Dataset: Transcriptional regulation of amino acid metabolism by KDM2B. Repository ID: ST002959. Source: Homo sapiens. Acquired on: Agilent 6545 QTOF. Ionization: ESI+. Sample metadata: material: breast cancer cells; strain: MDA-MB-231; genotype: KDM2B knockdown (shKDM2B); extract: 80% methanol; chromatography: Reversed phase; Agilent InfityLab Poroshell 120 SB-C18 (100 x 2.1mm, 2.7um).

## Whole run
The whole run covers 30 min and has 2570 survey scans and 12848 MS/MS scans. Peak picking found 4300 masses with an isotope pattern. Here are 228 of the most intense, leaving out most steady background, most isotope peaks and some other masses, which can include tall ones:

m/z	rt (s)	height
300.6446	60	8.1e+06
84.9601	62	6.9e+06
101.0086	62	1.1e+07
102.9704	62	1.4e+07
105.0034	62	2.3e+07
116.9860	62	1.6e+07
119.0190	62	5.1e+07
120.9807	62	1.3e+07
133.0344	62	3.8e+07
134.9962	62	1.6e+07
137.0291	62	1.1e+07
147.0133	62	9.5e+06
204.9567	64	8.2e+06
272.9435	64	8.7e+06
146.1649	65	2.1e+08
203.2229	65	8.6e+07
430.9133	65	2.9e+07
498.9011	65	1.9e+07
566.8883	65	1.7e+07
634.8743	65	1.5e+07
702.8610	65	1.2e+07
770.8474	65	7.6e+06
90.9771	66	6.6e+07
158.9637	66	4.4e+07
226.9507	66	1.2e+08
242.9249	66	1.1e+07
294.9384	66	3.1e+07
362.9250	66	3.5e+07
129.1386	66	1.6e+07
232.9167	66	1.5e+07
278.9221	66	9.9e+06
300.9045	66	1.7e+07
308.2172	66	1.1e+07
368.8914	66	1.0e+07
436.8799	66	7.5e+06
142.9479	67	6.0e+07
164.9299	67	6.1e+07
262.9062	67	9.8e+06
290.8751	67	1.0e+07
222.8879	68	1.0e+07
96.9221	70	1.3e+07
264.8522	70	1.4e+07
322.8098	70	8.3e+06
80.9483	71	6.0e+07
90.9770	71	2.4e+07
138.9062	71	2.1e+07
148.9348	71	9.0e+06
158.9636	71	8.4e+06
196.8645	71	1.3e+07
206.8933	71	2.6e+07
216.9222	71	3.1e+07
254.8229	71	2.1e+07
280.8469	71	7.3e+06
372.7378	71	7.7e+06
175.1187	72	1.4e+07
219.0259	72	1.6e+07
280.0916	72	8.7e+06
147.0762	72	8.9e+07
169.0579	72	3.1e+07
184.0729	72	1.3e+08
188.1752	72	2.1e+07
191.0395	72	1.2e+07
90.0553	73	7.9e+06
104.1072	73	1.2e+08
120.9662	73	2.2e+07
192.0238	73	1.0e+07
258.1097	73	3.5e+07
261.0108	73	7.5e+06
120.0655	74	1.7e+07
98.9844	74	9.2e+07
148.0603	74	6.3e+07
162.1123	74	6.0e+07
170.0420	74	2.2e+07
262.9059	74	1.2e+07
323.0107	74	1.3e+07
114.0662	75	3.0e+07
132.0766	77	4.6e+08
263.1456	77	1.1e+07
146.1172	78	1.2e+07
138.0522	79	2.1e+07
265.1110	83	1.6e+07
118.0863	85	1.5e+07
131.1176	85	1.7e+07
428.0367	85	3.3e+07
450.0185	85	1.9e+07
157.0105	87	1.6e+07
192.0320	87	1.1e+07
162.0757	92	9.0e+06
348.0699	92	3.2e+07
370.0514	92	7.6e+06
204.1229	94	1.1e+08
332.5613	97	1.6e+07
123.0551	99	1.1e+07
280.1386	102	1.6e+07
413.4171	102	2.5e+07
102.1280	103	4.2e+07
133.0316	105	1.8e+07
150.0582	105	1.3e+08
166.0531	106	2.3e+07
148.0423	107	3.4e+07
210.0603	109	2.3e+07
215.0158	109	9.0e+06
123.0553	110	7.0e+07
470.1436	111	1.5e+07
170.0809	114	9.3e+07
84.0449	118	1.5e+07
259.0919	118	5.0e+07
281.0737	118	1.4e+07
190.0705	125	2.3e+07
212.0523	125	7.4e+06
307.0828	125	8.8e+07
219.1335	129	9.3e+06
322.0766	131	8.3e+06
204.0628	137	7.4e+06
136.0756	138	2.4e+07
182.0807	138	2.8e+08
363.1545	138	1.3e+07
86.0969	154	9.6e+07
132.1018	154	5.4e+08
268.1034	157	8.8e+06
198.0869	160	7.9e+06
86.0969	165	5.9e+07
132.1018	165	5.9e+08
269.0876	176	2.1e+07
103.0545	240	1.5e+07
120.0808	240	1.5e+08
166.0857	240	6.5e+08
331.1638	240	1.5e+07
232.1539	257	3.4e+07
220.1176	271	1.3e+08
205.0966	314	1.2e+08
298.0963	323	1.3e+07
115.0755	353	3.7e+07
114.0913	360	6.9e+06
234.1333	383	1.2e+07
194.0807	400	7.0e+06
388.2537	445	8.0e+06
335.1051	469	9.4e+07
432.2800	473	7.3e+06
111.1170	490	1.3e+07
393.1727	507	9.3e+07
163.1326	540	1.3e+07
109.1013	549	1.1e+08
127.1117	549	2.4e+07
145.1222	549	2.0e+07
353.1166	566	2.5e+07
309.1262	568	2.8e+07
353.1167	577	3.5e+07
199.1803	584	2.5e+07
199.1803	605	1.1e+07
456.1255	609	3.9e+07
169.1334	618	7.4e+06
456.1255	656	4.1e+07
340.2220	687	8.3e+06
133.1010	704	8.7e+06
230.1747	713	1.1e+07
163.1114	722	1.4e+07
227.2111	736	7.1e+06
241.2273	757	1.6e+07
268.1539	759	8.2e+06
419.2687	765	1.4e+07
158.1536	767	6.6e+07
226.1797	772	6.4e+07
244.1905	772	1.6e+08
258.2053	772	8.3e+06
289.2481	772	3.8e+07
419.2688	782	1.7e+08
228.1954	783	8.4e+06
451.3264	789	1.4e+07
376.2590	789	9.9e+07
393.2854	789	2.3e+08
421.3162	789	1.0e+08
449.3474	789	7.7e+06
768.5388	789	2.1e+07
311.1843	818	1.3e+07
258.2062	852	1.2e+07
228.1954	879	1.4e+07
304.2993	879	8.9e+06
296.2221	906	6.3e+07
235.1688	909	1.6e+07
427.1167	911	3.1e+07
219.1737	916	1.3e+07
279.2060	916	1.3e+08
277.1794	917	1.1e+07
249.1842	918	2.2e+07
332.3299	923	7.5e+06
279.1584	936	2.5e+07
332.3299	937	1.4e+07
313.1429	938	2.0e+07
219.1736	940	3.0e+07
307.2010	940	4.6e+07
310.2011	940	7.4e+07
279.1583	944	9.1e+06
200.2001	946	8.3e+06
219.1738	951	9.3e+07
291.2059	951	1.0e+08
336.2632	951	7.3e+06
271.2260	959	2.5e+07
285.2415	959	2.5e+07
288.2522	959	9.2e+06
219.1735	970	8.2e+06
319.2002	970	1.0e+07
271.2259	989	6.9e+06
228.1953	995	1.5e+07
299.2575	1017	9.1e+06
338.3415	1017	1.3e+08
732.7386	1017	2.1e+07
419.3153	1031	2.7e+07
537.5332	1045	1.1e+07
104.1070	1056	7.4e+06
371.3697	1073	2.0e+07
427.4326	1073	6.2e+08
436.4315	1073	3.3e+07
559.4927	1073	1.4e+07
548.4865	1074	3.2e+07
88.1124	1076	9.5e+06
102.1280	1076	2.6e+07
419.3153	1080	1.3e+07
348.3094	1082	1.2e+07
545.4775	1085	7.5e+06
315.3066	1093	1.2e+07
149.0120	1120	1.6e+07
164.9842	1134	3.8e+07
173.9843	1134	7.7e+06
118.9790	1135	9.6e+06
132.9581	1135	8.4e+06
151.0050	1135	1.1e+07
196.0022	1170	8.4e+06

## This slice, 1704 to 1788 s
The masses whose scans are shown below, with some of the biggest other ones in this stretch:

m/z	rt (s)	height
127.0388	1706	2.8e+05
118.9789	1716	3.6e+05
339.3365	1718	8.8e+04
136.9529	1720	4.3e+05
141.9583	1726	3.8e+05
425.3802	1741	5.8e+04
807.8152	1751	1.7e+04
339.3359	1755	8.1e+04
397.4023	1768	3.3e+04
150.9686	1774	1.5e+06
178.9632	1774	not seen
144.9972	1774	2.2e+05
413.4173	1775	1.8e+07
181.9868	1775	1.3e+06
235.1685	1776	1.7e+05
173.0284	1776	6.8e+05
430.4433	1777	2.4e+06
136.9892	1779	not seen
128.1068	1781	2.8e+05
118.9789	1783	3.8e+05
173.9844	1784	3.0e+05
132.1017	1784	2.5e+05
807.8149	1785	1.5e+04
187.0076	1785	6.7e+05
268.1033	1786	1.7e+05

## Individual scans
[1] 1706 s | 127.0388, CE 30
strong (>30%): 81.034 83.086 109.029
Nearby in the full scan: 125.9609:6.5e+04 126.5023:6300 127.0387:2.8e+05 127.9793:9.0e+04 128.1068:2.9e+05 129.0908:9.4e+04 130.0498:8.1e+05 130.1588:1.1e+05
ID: Ion formula C6H7O3+; adduct and structure open.
Fragment ions:
- 81.034 = C5H5O+ (CH2O2 lost)
- 109.029 = C6H5O2+ (H2O lost)

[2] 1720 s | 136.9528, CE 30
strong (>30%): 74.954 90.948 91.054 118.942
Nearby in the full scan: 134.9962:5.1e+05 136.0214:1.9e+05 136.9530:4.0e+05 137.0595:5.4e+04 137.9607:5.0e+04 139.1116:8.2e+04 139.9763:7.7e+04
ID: Reads as inorganic or metal-containing ion.

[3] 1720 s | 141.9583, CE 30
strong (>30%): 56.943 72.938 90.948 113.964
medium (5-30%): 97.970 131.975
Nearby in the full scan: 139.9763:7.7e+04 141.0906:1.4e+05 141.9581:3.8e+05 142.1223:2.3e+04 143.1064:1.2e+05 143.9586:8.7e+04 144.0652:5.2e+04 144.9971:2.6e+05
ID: Reads as inorganic or metal-containing ion.

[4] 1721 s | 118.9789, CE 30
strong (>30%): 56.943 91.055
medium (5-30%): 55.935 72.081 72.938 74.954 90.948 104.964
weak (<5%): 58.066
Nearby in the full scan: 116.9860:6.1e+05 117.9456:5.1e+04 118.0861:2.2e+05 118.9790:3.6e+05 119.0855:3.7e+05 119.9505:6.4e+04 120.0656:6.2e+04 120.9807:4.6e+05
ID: Reads as inorganic or metal-containing ion. The spectrum may be mixed.

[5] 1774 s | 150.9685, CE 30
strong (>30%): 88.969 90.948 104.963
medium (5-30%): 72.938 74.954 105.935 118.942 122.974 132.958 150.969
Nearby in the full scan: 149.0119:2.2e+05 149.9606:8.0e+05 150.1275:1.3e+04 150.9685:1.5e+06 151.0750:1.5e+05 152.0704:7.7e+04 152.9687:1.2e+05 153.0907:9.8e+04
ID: Reads as inorganic or metal-containing ion.

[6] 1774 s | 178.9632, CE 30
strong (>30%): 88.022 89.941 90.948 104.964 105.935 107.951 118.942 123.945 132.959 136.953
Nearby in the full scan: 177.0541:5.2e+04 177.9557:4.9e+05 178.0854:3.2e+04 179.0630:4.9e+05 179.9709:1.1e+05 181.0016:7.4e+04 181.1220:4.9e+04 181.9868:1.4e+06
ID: Reads as inorganic or metal-containing ion.

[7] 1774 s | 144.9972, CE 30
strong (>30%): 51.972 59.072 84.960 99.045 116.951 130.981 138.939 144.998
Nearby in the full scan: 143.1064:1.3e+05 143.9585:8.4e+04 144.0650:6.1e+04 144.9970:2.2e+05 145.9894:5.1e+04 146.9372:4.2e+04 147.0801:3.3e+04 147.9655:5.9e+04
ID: Reads as inorganic or metal-containing ion.

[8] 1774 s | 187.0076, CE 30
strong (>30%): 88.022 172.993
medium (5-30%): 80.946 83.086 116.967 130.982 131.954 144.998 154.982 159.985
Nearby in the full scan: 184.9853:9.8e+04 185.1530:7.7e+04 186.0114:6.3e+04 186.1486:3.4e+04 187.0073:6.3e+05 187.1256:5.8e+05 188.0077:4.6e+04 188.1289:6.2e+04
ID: Losses from the precursor: CH4O to 154.982, C2H2O to 144.998. Formula: undetermined. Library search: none.

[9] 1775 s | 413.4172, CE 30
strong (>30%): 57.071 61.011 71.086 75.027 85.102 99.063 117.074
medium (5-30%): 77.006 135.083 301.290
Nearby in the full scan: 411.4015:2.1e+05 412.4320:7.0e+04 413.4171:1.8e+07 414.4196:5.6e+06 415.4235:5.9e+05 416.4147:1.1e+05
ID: By mass alone: 85.102 C6H13+, 71.086 C5H11+. Formula: undetermined. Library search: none.

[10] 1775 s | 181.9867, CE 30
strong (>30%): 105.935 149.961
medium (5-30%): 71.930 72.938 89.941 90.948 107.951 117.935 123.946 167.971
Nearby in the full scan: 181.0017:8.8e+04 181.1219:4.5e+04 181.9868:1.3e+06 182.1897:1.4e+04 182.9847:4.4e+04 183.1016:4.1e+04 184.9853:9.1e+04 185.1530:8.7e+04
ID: Reads as inorganic or metal-containing ion.

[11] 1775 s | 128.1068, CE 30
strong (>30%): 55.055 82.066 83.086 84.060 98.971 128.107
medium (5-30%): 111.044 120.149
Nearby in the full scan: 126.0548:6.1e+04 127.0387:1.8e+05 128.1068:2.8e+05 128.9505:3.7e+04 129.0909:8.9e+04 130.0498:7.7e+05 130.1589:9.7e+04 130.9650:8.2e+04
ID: [M+H]+ of C7H13NO; best candidate, uncertain: N-Cyclohexylformamide, O=CNC1CCCCC1.
Fragment ions:
- 55.055 = C4H7+ (C3H7NO lost)
- 82.066 = C5H8N+ (C2H6O lost)
- 83.086 = C6H11+ (CH3NO lost)
- 128.107 = C7H14NO+ precursor
Candidates for C7H13NO [M+H]+, with the chance of each:
- N-Cyclohexylformamide, O=CNC1CCCCC1 (0.57)
- Cyclohexanecarboxamide, NC(=O)C1CCCCC1 (0.26)
- 1-ethylcyclobutane-1-carboxamide, CCC1(C(N)=O)CCC1 (0.03)
- other (0.14)

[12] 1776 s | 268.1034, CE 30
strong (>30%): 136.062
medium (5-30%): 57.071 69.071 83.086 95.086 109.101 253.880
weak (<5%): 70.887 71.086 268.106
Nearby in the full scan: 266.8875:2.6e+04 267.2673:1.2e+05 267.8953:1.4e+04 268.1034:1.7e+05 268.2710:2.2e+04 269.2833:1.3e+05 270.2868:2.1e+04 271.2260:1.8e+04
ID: [M+H]+ of C10H13N5O4; best candidate, uncertain: Adenosine, Nc1ncnc2c1ncn2C1OC(CO)C(O)C1O.
Fragment ions:
- 57.071 = C4H9+
- 69.071 = C5H9+
- 71.086 = C5H11+
- 83.086 = C6H11+
- 95.086 = C7H11+
- 136.062 = C5H6N5+
- 268.106 = C10H14N5O4+ precursor
Candidates for C10H13N5O4 [M+H]+, with the chance of each:
- Adenosine, Nc1ncnc2c1ncn2C1OC(CO)C(O)C1O (0.54)
- other (0.46)

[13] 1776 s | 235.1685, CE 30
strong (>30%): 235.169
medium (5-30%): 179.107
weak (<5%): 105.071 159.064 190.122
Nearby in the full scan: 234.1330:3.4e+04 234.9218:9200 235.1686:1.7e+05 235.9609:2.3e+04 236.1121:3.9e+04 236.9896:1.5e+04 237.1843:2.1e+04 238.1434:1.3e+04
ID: Ion C15H23O2+, likely [M+H]+ of C15H22O2; structure open.
Fragment ions:
- 105.071 = C8H9+
- 179.107 = C11H15O2+ (C4H8 lost)
- 235.169 = C15H23O2+ precursor

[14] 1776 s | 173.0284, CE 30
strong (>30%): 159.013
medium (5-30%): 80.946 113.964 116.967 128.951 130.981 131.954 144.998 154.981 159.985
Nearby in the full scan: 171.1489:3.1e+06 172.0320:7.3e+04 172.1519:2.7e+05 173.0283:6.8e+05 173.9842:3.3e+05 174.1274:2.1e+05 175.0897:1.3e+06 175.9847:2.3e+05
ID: Reads as inorganic or metal-containing ion.

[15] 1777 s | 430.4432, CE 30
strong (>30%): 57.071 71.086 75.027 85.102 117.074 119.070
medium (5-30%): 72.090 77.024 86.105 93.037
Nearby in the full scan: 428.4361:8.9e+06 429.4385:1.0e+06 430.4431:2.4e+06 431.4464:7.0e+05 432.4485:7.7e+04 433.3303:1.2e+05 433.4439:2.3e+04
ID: By mass alone: 119.070 C5H11O3+, 85.102 C6H13+, 77.024 C2H5O3+, 71.086 C5H11+. Formula: undetermined. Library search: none.

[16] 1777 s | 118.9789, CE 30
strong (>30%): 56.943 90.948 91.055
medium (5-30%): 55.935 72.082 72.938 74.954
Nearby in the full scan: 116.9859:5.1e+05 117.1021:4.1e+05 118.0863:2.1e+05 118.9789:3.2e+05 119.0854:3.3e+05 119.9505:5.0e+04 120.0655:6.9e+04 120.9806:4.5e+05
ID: Reads as inorganic or metal-containing ion. The spectrum may be mixed.

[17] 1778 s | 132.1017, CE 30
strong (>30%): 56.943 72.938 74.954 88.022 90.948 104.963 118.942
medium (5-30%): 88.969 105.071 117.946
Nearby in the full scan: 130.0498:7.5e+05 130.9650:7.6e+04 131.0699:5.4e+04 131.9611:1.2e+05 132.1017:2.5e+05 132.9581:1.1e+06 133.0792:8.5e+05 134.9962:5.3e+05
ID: Ion formula C6H14NO2+; adduct and structure open. Some main peaks are unassigned, so the spectrum may be mixed.

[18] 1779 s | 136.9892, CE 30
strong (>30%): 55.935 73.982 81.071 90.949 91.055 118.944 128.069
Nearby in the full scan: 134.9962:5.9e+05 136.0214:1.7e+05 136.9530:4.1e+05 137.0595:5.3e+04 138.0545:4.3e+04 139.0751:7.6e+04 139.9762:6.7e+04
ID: Reads as inorganic or metal-containing ion. This scan alone may not settle the call.

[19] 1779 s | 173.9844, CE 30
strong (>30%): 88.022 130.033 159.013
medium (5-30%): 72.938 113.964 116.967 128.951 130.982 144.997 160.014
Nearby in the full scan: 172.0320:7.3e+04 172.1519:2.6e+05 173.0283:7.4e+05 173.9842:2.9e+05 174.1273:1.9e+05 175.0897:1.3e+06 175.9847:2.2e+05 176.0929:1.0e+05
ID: Reads as inorganic or metal-containing ion.

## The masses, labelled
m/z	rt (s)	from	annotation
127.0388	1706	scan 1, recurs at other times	C6H7O3+ (perhaps background, or a peak's tail)
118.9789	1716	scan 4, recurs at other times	probably an inorganic or metal-containing ion (perhaps background, or a peak's tail)
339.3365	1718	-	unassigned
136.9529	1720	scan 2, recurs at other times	probably an inorganic or metal-containing ion (perhaps background, or a peak's tail)
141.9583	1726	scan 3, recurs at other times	probably an inorganic or metal-containing ion (perhaps background, or a peak's tail)
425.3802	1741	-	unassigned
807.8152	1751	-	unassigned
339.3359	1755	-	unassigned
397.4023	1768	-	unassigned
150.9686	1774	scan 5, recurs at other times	probably an inorganic or metal-containing ion (perhaps background, or a peak's tail)
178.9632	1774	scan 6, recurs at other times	probably an inorganic or metal-containing ion (not in the survey scan, so doubtful) (perhaps background, or a peak's tail)
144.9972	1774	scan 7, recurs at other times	probably an inorganic or metal-containing ion (perhaps background, or a peak's tail)
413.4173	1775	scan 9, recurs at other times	unassigned (perhaps background, or a peak's tail)
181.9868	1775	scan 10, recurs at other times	probably an inorganic or metal-containing ion (perhaps background, or a peak's tail)
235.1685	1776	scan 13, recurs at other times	probably C15H22O2 [M+H]+ (perhaps background, or a peak's tail)
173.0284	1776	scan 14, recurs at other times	probably an inorganic or metal-containing ion (perhaps background, or a peak's tail)
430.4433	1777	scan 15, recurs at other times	unassigned (perhaps background, or a peak's tail)
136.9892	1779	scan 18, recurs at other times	probably an inorganic or metal-containing ion (not in the survey scan, so doubtful) (perhaps background, or a peak's tail)
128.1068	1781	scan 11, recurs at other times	tentatively N-Cyclohexylformamide, C7H13NO [M+H]+ (perhaps background, or a peak's tail)
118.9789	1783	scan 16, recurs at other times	probably an inorganic or metal-containing ion (perhaps background, or a peak's tail)
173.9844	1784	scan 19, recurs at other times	probably an inorganic or metal-containing ion (perhaps background, or a peak's tail)
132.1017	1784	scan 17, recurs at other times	probably C6H14NO2+ (the spectrum may be mixed) (perhaps background, or a peak's tail)
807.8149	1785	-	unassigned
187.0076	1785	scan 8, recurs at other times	unassigned (perhaps background, or a peak's tail)
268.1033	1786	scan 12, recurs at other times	tentatively Adenosine, C10H13N5O4 [M+H]+ (perhaps background, or a peak's tail)